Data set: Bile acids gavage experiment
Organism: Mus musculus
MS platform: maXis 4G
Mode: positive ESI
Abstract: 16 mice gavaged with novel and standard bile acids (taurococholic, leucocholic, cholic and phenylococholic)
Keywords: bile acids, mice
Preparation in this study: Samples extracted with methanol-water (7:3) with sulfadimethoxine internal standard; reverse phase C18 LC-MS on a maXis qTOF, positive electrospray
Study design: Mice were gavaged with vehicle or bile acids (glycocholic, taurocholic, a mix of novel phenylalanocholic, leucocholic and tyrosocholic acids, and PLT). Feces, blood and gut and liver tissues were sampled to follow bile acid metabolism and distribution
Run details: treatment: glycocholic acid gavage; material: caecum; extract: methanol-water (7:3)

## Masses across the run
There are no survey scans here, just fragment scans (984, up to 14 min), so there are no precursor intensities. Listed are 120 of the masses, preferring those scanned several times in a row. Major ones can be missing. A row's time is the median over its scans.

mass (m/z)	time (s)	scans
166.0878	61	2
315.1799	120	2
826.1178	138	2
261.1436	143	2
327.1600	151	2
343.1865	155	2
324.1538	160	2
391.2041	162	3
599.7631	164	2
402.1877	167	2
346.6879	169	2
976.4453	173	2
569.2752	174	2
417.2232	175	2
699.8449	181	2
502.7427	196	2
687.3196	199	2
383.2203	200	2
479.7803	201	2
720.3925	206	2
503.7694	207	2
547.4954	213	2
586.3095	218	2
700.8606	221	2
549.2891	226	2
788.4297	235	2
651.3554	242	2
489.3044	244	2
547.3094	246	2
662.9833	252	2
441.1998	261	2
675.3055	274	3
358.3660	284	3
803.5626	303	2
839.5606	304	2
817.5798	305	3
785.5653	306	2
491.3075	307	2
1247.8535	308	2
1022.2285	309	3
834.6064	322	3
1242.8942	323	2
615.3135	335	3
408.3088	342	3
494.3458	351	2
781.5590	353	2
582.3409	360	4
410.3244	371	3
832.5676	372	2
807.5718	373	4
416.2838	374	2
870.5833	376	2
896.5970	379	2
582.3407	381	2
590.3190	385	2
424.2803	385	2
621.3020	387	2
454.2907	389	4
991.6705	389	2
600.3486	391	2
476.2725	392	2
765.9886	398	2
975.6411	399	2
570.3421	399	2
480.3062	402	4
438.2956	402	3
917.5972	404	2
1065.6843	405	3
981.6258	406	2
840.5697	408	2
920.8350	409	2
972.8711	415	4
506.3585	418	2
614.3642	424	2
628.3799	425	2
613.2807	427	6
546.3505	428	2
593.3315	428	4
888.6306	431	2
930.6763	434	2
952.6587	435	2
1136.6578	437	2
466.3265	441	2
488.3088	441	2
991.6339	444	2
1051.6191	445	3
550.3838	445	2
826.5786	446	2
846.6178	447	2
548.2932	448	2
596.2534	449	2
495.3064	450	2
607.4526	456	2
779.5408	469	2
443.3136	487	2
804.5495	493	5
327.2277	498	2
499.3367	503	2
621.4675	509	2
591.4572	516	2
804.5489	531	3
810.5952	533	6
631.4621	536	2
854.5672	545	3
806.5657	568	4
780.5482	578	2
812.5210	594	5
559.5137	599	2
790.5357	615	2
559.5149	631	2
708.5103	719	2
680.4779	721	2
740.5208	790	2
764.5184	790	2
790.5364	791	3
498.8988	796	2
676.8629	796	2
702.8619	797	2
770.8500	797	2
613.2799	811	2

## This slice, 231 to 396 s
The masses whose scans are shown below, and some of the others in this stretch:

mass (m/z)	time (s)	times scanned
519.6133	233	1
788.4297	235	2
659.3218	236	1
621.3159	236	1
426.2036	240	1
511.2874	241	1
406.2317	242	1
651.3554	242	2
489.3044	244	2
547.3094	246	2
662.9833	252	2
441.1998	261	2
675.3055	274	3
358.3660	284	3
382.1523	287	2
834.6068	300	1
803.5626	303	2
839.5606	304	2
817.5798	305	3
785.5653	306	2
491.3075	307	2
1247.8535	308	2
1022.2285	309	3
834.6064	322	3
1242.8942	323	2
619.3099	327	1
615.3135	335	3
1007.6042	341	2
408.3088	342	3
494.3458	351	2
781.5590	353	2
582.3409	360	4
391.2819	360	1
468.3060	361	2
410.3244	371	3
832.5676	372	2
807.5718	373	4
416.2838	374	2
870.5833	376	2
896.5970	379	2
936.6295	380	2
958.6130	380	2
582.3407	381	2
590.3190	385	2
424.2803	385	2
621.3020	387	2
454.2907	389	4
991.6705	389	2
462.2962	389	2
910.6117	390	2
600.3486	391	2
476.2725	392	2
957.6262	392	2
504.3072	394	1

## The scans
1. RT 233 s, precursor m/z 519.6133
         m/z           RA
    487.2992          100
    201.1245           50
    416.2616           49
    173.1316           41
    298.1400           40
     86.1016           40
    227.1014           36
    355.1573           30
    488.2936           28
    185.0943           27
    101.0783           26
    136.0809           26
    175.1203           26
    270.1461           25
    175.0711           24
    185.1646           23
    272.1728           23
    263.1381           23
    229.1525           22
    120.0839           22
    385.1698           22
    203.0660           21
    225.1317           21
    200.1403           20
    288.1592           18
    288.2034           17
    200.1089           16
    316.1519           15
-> No confident formula. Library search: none.

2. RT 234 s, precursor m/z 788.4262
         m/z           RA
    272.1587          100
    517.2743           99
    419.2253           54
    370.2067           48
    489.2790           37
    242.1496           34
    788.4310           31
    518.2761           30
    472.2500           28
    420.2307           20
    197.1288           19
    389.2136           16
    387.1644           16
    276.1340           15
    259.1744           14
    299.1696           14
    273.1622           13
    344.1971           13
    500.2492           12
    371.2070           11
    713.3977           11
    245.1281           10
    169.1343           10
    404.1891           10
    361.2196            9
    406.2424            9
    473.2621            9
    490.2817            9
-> Neutral losses: C2H5NO2 to 713.3977. Ion formula probably C37H58N9O10+. (p = 0.53)

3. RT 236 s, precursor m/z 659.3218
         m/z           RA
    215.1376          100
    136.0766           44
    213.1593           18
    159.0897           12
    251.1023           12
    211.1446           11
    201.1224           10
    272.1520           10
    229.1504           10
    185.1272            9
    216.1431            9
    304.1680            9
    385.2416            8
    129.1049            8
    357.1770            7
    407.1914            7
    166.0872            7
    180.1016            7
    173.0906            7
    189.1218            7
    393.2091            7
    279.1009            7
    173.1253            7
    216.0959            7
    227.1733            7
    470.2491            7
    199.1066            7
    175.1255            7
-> By mass alone: 166.0872 C9H12NO2+, 136.0766 C8H10NO+. Commonly read as 136.0766 (tyrosine immonium), though other structures fit. No confident formula. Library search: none.

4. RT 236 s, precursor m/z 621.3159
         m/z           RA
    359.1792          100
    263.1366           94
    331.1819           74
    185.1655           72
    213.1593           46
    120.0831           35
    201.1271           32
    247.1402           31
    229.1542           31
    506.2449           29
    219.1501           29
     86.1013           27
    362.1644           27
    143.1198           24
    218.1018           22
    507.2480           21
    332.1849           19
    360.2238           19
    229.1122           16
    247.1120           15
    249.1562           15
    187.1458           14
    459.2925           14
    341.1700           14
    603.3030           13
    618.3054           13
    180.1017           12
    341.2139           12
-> Formula candidates: C32H49N2O8S+ 0.09. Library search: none.

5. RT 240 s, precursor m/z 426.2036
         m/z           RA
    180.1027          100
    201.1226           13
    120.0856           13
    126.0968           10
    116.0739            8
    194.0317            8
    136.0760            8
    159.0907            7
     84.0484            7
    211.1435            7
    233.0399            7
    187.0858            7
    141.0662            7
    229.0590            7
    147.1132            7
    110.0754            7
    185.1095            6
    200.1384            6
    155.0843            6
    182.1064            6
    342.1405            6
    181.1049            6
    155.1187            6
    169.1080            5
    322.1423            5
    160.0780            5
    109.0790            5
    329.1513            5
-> Ion formula probably C20H32N3O5S+. (p = 0.56) Class: Carboxylic acids and derivatives.

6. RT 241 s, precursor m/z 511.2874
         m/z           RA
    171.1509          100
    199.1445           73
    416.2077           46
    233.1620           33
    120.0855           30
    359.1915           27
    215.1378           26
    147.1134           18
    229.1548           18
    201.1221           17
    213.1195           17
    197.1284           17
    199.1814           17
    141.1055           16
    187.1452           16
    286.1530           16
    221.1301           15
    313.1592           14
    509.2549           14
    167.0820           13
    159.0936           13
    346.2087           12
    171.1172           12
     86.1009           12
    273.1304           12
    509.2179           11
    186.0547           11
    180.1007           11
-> Likely formula C26H40N4O5 ([M+Na]+, ion C26H40N4NaO5+). (p = 0.88) Class: Polypeptides. Another ion of the same compound would help confirm this.

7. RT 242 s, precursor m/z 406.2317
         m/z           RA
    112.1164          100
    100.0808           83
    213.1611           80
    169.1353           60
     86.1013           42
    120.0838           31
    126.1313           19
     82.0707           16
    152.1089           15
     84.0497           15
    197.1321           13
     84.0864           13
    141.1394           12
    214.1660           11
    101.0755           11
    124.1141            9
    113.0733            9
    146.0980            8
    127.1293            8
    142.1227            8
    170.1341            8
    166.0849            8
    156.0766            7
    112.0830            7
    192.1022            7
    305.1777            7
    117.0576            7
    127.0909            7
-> Ion formula probably C21H32N3O5+. This scan alone may not settle the call. Some main peaks are unassigned, so the spectrum may be mixed.

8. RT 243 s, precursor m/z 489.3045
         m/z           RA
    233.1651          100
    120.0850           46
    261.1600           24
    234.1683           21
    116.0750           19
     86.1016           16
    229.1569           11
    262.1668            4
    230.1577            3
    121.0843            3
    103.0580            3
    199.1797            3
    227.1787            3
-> Appears at about the same time as scan 6, and together they fit one molecule, C26H40N4O5, as [M+Na]+ there and [M+H]+ here. So this ion is probably C26H41N4O5+.

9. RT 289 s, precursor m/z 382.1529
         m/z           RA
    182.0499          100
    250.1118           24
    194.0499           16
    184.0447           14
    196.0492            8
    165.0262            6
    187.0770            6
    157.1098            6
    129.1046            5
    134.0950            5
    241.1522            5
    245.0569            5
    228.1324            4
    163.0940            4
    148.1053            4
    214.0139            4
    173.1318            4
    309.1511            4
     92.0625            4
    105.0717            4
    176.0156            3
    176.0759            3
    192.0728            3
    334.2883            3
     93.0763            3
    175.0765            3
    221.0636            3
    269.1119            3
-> Likely formula C16H23N5O4S ([M+H]+, ion C16H24N5O4S+). (p = 0.92). Class: Purine nucleosides.
Possible structures for C16H23N5O4S [M+H]+ (probability): CSc1nc(NCC=C(C)C)c2ncn(C3OC(CO)C(O)C3O)c2n1: 0.44; C=C(C)CCNc1nc(SC)nc2c1ncn2C1OC(CO)C(O)C1O: 0.05; not listed: 0.51

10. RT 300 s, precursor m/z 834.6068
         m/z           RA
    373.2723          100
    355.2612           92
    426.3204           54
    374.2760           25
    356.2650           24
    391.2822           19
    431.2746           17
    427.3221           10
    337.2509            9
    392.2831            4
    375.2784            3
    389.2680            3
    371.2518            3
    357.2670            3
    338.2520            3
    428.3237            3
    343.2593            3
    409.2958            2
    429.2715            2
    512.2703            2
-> Composition C48H84NO10+; not identified further. (p = 0.97) Class: Steroids and steroid derivatives.

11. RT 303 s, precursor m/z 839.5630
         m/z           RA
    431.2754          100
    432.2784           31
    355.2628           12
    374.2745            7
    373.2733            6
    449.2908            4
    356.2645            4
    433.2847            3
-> Composition C48H80NaO10+; not identified further. (p = 1.00) Class: Steroids and steroid derivatives.

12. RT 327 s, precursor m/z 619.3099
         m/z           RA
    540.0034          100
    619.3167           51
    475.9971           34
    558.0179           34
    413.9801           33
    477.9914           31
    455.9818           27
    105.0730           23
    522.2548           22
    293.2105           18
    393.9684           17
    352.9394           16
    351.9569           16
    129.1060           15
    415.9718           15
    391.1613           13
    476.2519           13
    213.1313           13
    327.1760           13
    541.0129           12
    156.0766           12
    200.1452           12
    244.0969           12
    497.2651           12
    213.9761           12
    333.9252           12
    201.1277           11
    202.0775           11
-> By mass alone: 156.0766 C6H10N3O2+. No confident formula. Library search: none.

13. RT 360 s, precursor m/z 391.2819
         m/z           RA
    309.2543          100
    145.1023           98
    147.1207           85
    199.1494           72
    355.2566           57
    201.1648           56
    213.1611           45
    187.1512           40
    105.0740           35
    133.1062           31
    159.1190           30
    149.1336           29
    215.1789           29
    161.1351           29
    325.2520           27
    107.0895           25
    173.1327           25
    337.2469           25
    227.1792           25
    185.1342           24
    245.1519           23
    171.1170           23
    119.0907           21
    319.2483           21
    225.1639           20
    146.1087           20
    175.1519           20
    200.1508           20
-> Composition C24H39O4+; not identified further. This scan alone may not settle the call. Some main peaks are unassigned, so the spectrum may be mixed.

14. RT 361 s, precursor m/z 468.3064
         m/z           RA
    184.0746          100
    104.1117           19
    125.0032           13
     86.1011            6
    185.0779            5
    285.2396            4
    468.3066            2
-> C22H46NO7P, seen as [M+H]+: LPC 14:0. Belongs to lysophosphatidylcholine.

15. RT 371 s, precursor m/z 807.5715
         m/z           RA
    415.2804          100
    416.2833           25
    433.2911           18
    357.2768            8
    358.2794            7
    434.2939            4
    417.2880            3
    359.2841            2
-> Composition C48H80NaO8+; not identified further. (p = 0.97) Class: Steroids and steroid derivatives.

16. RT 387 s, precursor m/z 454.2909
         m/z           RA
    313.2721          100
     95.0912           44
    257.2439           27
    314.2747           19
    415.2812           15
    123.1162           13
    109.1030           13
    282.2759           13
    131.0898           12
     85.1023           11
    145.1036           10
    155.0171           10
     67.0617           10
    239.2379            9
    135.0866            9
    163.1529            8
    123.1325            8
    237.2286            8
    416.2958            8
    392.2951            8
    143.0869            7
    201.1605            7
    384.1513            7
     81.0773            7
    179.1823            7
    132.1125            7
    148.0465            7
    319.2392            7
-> Fragments are those of a lysophosphatidylethanolamine. Mass fits LPE 16:0, C21H44NO7P, as [M+H]+.

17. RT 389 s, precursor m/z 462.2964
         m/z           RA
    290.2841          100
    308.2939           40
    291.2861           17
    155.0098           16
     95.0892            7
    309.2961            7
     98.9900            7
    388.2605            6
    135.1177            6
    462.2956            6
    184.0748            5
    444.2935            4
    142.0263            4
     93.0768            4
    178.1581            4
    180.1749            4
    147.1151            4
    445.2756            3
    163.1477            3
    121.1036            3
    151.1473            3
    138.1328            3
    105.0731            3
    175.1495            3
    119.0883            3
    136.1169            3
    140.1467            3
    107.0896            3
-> Probably LPE O-18:3, C23H44NO6P, as [M+H]+. (p = 0.86)

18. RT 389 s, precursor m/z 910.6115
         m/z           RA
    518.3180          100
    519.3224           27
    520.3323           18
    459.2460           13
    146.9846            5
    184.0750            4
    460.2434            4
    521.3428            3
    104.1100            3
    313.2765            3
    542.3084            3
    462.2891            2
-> Ion formula probably C48H90NNaO11P+. Another ion of the same compound would help confirm this.

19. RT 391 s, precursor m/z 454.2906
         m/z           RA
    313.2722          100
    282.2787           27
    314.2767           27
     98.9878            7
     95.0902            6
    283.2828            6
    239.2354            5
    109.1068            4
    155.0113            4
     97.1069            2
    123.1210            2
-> [M+H]+ of LPE 16:0, C21H44NO7P (rule-based lipid annotation).

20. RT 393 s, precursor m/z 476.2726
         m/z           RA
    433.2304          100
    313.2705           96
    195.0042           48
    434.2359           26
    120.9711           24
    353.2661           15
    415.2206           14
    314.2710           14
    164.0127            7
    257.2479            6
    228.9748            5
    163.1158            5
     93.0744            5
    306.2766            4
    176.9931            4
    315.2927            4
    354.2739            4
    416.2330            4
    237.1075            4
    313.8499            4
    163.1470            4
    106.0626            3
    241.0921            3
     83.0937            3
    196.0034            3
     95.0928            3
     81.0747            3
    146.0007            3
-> Elutes with scan 16, and together they fit one molecule, C21H44NO7P, as [M+H]+ there and [M+Na]+ here. Tentatively the lipid LPE 16:0 (C21H44NO7P, [M+Na]+).

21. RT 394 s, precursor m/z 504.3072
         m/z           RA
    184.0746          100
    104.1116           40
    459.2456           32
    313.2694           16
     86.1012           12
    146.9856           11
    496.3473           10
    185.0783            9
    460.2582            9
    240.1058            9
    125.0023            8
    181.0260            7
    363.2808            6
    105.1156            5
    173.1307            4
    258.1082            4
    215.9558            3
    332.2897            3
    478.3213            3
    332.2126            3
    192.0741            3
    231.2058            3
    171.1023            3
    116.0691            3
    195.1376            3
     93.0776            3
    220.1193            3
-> Ion formula probably C25H47NO7P+.

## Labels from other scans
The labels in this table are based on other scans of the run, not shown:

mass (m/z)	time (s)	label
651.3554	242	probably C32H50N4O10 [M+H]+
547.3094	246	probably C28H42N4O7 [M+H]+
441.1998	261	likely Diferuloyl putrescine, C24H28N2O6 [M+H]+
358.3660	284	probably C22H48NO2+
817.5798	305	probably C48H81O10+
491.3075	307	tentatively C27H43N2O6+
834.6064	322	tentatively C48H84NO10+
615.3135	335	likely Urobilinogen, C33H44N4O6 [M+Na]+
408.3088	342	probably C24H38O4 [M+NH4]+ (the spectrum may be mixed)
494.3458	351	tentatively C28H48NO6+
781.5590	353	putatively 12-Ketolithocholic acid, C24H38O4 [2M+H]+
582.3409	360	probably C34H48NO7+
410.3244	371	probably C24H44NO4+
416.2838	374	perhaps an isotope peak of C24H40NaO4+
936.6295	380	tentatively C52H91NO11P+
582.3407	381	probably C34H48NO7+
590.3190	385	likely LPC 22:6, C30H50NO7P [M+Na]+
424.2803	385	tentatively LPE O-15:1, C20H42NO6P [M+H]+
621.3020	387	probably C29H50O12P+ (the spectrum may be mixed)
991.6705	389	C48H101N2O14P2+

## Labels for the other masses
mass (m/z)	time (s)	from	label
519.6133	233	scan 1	unassigned
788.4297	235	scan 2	tentatively C37H58N9O10+
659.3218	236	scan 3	unassigned
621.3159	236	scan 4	unassigned
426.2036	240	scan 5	tentatively C20H32N3O5S+
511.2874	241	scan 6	probably C26H40N4O5 [M+Na]+
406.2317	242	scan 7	tentatively C21H32N3O5+ (the spectrum may be mixed)
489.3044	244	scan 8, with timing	probably [M+H]+ of the molecule that gives 511.2874 (C26H40N4O5)
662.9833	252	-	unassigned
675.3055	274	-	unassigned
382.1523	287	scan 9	probably C16H23N5O4S [M+H]+
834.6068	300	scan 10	C48H84NO10+
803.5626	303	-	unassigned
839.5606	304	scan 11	C48H80NaO10+
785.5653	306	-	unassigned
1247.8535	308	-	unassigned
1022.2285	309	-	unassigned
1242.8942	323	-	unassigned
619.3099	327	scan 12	unassigned
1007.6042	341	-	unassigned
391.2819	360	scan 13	probably C24H39O4+ (the spectrum may be mixed)
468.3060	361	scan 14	putatively LPC 14:0, C22H46NO7P [M+H]+
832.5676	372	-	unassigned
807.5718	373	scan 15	C48H80NaO8+
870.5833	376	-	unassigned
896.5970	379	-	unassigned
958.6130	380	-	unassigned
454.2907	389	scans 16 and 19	LPE 16:0, C21H44NO7P [M+H]+
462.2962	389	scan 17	likely LPE O-18:3, C23H44NO6P [M+H]+
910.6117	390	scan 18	tentatively C48H90NNaO11P+
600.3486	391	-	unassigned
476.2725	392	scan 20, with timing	probably [M+Na]+ of the molecule that gives 454.2907 (LPE 16:0)
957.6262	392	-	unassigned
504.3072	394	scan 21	tentatively C25H47NO7P+

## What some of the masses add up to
- At 241 s, 2 masses probably come from one molecule, C26H40N4O5: 511.2874 [M+Na]+ and 489.3044 [M+H]+.
- At 389 s, 2 masses probably come from one molecule, LPE 16:0 (C21H44NO7P): 454.2907 [M+H]+ and 476.2725 [M+Na]+.